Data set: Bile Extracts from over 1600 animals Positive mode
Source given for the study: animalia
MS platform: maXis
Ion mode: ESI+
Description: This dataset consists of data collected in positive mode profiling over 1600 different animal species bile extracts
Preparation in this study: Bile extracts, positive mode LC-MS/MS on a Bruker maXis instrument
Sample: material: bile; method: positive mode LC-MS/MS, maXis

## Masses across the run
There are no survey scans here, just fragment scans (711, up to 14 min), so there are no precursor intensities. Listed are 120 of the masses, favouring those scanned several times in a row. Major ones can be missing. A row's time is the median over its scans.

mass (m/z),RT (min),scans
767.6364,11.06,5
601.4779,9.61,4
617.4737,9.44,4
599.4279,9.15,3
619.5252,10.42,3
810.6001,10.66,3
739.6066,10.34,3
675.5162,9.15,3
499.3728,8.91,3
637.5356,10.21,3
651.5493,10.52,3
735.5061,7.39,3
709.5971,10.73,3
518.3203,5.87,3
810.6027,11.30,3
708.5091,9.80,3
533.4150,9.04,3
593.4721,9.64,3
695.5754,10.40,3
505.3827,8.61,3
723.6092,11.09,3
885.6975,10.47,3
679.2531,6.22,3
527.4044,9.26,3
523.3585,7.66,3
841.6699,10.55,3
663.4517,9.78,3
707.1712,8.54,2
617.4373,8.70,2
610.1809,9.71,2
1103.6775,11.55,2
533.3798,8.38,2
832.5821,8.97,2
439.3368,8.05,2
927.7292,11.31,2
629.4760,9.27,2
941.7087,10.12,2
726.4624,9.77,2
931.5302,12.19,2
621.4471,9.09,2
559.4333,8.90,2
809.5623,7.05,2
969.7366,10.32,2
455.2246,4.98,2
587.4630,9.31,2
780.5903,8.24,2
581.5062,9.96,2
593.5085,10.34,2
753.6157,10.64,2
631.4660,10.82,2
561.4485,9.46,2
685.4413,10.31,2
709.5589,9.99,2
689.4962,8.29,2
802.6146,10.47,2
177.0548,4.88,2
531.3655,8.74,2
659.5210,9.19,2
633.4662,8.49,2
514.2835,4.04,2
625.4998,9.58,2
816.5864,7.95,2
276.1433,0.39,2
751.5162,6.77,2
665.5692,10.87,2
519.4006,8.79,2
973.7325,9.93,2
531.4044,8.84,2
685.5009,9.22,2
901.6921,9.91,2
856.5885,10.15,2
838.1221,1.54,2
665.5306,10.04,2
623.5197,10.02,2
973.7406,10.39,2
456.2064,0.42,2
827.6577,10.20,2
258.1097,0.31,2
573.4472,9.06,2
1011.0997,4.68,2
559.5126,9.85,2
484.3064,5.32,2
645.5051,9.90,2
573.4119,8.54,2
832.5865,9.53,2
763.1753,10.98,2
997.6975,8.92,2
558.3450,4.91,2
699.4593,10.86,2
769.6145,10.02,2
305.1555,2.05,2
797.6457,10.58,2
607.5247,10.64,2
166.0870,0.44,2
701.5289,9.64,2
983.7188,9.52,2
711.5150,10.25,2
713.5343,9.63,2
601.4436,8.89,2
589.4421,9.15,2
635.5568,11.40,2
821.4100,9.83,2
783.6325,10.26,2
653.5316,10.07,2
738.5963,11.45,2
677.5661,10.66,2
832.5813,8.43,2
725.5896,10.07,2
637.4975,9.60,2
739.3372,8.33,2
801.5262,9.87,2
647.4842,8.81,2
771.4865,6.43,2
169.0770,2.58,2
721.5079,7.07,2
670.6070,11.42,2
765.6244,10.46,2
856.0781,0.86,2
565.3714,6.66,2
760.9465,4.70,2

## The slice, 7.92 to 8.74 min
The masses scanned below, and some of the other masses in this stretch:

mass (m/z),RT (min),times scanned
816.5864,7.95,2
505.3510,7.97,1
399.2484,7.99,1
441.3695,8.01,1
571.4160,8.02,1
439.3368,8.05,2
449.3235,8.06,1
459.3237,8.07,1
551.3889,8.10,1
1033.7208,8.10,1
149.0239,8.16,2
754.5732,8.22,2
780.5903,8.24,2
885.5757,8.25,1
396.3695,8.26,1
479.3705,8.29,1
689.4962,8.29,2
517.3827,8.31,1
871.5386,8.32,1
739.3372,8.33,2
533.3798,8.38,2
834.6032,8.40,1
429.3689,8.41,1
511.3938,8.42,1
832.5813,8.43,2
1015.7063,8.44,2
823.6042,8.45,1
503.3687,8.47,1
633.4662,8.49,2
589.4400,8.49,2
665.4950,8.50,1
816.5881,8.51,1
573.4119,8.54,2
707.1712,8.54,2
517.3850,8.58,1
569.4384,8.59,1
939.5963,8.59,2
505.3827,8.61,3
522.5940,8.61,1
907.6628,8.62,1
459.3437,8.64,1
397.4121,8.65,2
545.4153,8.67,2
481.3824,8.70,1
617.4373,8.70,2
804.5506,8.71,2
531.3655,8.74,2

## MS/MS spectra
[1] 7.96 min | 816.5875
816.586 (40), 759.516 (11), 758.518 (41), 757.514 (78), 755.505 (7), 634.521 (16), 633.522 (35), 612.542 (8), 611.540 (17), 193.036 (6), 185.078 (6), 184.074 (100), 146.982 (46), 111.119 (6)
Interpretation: Tentative composition C46H84NNaO7P+.
Peak formulas, by exact mass:
  m/z 146.982 C2H5NaO4P+
  m/z 757.514 C43H75NaO7P+ loss of C3H9N
  m/z 816.586 precursor

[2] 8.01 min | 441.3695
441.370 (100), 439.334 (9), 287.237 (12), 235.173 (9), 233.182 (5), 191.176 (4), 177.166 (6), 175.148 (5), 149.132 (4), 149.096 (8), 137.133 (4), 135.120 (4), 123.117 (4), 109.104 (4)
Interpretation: The ion is C30H49O2+. A better scan would help confirm this.

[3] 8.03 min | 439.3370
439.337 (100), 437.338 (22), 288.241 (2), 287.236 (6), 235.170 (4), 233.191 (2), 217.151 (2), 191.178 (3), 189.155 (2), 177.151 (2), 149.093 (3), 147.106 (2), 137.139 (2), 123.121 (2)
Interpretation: No annotation.

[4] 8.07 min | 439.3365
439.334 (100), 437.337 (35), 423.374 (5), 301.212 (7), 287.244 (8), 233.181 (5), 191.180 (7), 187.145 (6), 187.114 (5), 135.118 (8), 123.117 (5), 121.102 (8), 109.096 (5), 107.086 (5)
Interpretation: Fragments with one fitting formula: 123.117 C9H15+, 121.102 C9H13+, 107.086 C8H11+.

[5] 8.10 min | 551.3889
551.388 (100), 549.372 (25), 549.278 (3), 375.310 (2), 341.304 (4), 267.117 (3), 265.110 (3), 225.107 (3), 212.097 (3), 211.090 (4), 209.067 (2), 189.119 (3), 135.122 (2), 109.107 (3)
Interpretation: Tentative composition C30H56NaO7+. A better scan would help confirm this.

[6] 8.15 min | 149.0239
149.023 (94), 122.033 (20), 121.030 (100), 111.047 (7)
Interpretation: Tentative composition C8H5O3+. A better scan would help confirm this.

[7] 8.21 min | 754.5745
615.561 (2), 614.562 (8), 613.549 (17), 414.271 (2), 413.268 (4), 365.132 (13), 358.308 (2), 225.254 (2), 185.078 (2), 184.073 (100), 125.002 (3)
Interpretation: The ion is C43H81NO7P+. A better scan would help confirm this.
Peak formulas, by exact mass:
  m/z 184.073 C5H15NO4P+
  m/z 614.562 C37H77NO3P+

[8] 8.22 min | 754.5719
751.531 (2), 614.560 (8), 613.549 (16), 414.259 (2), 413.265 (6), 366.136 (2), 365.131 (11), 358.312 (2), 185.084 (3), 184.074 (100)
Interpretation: The ion is C43H81NO7P+.
Peak formulas, by exact mass:
  m/z 614.560 C37H77NO3P+

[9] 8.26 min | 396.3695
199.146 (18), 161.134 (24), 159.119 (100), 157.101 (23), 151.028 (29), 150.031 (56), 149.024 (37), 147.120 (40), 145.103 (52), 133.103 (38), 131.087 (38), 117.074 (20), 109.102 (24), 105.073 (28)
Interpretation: Fragments with one fitting formula: 157.101 C12H13+, 109.102 C8H13+.

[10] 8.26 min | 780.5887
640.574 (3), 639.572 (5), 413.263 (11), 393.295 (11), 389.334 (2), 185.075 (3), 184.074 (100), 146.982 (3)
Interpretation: The ion is C45H83NO7P+. Class: Glycerophospholipids.
Peak formulas, by exact mass:
  m/z 639.572 C43H75O3+

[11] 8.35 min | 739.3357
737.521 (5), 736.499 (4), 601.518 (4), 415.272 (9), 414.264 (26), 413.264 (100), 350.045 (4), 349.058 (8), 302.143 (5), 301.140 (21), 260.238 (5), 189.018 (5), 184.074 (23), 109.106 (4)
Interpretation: Not annotated.

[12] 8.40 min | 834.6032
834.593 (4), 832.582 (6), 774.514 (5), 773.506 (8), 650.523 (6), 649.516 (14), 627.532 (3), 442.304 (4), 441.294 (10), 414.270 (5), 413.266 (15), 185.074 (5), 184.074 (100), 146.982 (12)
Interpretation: Likely formula C48H84NO8P ([M+H]+, ion C48H85NO8P+).
Peak formulas, by exact mass:
  m/z 146.982 C4H4O4P+
  m/z 834.593 precursor

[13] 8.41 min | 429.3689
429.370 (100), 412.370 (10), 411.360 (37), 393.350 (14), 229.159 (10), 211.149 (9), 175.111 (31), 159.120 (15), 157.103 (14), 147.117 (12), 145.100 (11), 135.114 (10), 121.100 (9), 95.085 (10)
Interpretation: [M+H]+ of C29H48O2; a weak lead is CCC(CCC(C)C1CCC2C3C(=O)C=C4CC(O)CCC4(C)C3CCC12C)C(C)C or something close to it. Class: Steroids and steroid derivatives.
Possible structures for C29H48O2 [M+H]+ (probability):
  CCC(CCC(C)C1CCC2C3C(=O)C=C4CC(O)CCC4(C)C3CCC12C)C(C)C (24%)
  6alpha-hydroxystigmast-4-en-3-one, CCC(CCC(C)C1CCC2C3CC(O)C4=CC(=O)CCC4(C)C3CCC12C)C(C)C (10%)
  CCC(CCC(C)C1CCC2C3C(C=O)=C4CC(O)CCC4(C)C3CCC12C)C(C)C (5%)
  other (61%)
Peak formulas, by exact mass:
  m/z 95.085 C7H11+
  m/z 121.100 C9H13+
  m/z 145.100 C11H13+
  m/z 147.117 C11H15+
  m/z 175.111 C12H15O+
  m/z 211.149 C16H19+
  m/z 229.159 C16H21O+
  m/z 393.350 C29H45+ loss of 2 H2O
  m/z 411.360 C29H47O+ loss of H2O
  m/z 429.370 precursor

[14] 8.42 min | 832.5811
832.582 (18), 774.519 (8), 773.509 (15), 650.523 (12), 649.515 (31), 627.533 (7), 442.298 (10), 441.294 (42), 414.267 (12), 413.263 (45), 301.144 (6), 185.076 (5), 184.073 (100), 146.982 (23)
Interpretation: Tentative composition C46H84NNaO8P+.
Peak formulas, by exact mass:
  m/z 301.144 C18H21O4+
  m/z 773.509 C43H75NaO8P+ loss of C3H9N
  m/z 832.582 precursor

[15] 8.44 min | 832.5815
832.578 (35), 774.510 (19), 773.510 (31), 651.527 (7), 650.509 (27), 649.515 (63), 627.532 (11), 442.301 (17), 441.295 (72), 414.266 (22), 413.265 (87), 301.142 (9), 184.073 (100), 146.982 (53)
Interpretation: Likely the lipid PC 40:7 (C48H82NO8P, [M+H]+).
Peak formulas, by exact mass:
  m/z 184.073 C5H15NO4P+
  m/z 627.532 C41H71O4+
  m/z 773.510 C45H74O8P+ loss of C3H9N
  m/z 774.510 C44H73NO8P+ loss of C4H10
  m/z 832.578 precursor

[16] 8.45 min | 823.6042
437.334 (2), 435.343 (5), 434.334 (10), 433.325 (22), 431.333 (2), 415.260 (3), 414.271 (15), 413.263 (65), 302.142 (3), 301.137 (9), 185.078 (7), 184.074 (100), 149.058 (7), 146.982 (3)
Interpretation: Tentative composition C47H85NO8P+.

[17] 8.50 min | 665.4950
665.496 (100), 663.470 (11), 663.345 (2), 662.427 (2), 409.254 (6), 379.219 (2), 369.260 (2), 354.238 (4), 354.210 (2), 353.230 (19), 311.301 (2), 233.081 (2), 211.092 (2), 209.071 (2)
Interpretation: Tentative composition C37H70NaO8+. This ion alone may not settle the call.
Peak formulas, by exact mass:
  m/z 211.092 C9H16NaO4+
  m/z 233.081 C13H13O4+
  m/z 409.254 C21H38NaO6+
  m/z 665.496 precursor

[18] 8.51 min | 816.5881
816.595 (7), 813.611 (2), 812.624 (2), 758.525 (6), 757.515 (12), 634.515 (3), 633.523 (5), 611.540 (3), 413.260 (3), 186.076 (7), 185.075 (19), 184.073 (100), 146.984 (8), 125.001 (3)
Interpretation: Tentative composition C46H84NNaO7P+.
Peak formulas, by exact mass:
  m/z 146.984 C4H4O4P+
  m/z 757.515 C43H75NaO7P+ loss of C3H9N
  m/z 816.595 precursor

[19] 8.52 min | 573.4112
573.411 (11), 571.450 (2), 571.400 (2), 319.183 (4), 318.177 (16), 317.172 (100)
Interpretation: Likely formula C33H58O6 ([M+Na]+, ion C33H58NaO6+).
Peak formulas, by exact mass:
  m/z 317.172 C17H26NaO4+
  m/z 573.411 precursor

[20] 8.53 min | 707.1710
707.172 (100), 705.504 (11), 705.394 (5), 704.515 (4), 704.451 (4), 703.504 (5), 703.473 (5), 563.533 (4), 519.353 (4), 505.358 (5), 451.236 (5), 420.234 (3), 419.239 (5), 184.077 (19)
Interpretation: Likely siloxane background ion. A better scan would help confirm this.

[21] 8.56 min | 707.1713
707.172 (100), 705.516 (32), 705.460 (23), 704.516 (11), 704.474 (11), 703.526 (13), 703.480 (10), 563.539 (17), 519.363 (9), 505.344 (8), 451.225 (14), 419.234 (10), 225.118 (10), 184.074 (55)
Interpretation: Likely siloxane background ion. A better scan would help confirm this.

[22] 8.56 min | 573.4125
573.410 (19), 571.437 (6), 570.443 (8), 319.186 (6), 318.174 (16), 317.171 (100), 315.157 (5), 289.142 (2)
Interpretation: Likely formula C33H58O6 ([M+Na]+, ion C33H58NaO6+).
Peak formulas, by exact mass:
  m/z 317.171 C17H26NaO4+
  m/z 319.186 C17H28NaO4+
  m/z 573.410 precursor

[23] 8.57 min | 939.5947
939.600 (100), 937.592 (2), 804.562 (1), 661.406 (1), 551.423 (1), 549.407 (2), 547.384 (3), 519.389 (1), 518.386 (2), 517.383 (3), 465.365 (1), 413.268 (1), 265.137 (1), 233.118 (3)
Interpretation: A weak lead: PI 42:6, C51H87O13P, [M+H]+. A better scan would help confirm this.
Peak formulas, by exact mass:
  m/z 233.118 C14H17O3+
  m/z 547.384 C29H55O9+
  m/z 549.407 C33H58O4P+
  m/z 551.423 C33H60O4P+
  m/z 661.406 C34H62O10P+
  m/z 939.600 precursor

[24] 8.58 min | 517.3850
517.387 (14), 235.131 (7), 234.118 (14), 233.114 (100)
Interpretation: Likely formula C30H54O5 ([M+Na]+, ion C30H54NaO5+).
Peak formulas, by exact mass:
  m/z 233.114 C12H18NaO3+
  m/z 517.387 precursor

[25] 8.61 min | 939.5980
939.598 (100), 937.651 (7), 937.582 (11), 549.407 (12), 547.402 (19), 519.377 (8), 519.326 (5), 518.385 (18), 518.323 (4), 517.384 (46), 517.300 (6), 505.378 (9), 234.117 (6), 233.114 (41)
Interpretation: A weak lead: PI 42:6, C51H87O13P, [M+H]+. A better scan would help confirm this.
Peak formulas, by exact mass:
  m/z 517.300 C26H45O10+
  m/z 519.377 C28H56O6P+
  m/z 547.402 C33H55O6+
  m/z 549.407 C33H58O4P+
  m/z 939.598 precursor

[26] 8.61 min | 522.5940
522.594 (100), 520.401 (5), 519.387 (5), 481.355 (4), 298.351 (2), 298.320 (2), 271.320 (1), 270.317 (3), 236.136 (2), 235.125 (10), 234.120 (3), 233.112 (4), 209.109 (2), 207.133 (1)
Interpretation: Tentative composition C36H76N+. A better scan would help confirm this.

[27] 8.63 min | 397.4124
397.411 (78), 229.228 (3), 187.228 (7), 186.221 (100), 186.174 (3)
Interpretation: Likely formula C25H52N2O ([M+H]+, ion C25H53N2O+). A better scan would help confirm this.
Possible structures for C25H52N2O [M+H]+ (probability):
  1,3-didodecylurea, CCCCCCCCCCCCNC(=O)NCCCCCCCCCCCC (37%)
  other (63%)
Peak formulas, by exact mass:
  m/z 186.221 C12H28N+
  m/z 397.411 precursor

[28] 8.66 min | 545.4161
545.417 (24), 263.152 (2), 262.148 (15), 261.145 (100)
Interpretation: Likely formula C32H58O5 ([M+Na]+, ion C32H58NaO5+).
Possible structures for C32H58O5 [M+Na]+ (probability):
  CCCCCCCCCCCCCCCCCC(=O)OC1CCC(C)C23OC(C)C(CC(O)C12C)C3O (in silico) (4%)
  CCCCCCCCCCCCCCCCCC(=O)OC1CCC(O)C2CC(=O)OC(C)CCCCC12 (in silico) (3%)
  CCCCCCCCCCCCCCCCCOC1OC2OC3(C)CCC4C(C)CCC(C1C)C24OO3 (in silico) (3%)
  other (90%)
Peak formulas, by exact mass:
  m/z 261.145 C14H22NaO3+
  m/z 545.417 precursor

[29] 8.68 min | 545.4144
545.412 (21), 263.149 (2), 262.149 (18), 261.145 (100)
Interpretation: Likely formula C32H58O5 ([M+Na]+, ion C32H58NaO5+).
Possible structures for C32H58O5 [M+Na]+ (probability):
  CCCCCCCCCCCCCCCCCC(=O)OC1CCC(C)C23OC(C)C(CC(O)C12C)C3O (in silico) (4%)
  CCCCCCCCCCCCCCCCCC(=O)OC1CCC(O)C2CC(=O)OC(C)CCCCC12 (in silico) (3%)
  CCCCCCCCCCCCCCCCCOC1OC2OC3(C)CCC4C(C)CCC(C1C)C24OO3 (in silico) (3%)
  other (90%)
Peak formulas, by exact mass:
  m/z 261.145 C14H22NaO3+
  m/z 545.412 precursor

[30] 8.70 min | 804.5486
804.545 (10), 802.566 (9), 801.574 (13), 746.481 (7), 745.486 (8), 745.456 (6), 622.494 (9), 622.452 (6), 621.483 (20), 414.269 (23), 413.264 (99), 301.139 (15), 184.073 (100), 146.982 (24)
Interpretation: Likely the lipid PC 38:7 (C46H78NO8P, [M+H]+). A better scan would help confirm this.
Peak formulas, by exact mass:
  m/z 184.073 C5H15NO4P+
  m/z 301.139 C11H26O7P+
  m/z 745.486 C43H70O8P+ loss of C3H9N
  m/z 746.481 C42H69NO8P+ loss of C4H10
  m/z 804.545 precursor

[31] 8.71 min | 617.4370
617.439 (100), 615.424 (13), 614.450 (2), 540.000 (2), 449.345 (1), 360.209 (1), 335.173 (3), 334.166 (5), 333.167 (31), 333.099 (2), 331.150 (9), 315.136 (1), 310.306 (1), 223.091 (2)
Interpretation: Tentative composition C35H62NaO7+.
Peak formulas, by exact mass:
  m/z 449.345 C24H49O7+
  m/z 617.439 precursor

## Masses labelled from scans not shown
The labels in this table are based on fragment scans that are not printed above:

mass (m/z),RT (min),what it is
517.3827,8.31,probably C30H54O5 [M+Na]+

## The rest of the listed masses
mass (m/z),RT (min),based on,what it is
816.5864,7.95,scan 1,tentatively C46H84NNaO7P+
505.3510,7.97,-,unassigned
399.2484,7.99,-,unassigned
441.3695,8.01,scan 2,probably C30H49O2+
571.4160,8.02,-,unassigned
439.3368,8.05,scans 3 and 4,unassigned
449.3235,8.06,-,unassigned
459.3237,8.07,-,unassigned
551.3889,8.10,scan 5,tentatively C30H56NaO7+
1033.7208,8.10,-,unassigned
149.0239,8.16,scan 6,tentatively C8H5O3+
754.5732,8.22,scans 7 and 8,probably C43H81NO7P+
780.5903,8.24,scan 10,C45H83NO7P+
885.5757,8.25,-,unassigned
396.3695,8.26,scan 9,unassigned
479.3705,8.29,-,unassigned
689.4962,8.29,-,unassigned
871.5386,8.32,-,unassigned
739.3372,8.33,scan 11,unassigned
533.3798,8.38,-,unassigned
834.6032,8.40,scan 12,probably C48H84NO8P [M+H]+
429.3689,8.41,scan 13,"tentatively CCC(CCC(C)C1CCC2C3C(=O)C=C4CC(O)CCC4(C)C3CCC12C)C(C)C or an isomer, C29H48O2 [M+H]+"
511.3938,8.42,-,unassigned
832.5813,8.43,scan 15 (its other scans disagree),"likely PC 40:7, C48H82NO8P [M+H]+"
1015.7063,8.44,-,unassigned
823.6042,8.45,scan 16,perhaps an isotope peak of C47H85NO8P+
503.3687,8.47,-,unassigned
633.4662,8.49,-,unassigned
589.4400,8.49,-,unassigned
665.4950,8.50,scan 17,tentatively C37H70NaO8+
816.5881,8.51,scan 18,tentatively C46H84NNaO7P+
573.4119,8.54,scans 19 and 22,probably C33H58O6 [M+Na]+
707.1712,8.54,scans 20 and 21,probably a siloxane background ion
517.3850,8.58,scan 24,probably C30H54O5 [M+Na]+
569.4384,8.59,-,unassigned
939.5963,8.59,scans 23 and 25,"tentatively PI 42:6, C51H87O13P [M+H]+"
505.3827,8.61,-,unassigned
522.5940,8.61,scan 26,tentatively C36H76N+
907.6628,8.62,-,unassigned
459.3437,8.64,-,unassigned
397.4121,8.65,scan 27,probably C25H52N2O [M+H]+
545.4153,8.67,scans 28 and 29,probably C32H58O5 [M+Na]+
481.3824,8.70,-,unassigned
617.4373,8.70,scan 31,tentatively C35H62NaO7+
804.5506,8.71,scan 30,"likely PC 38:7, C46H78NO8P [M+H]+"
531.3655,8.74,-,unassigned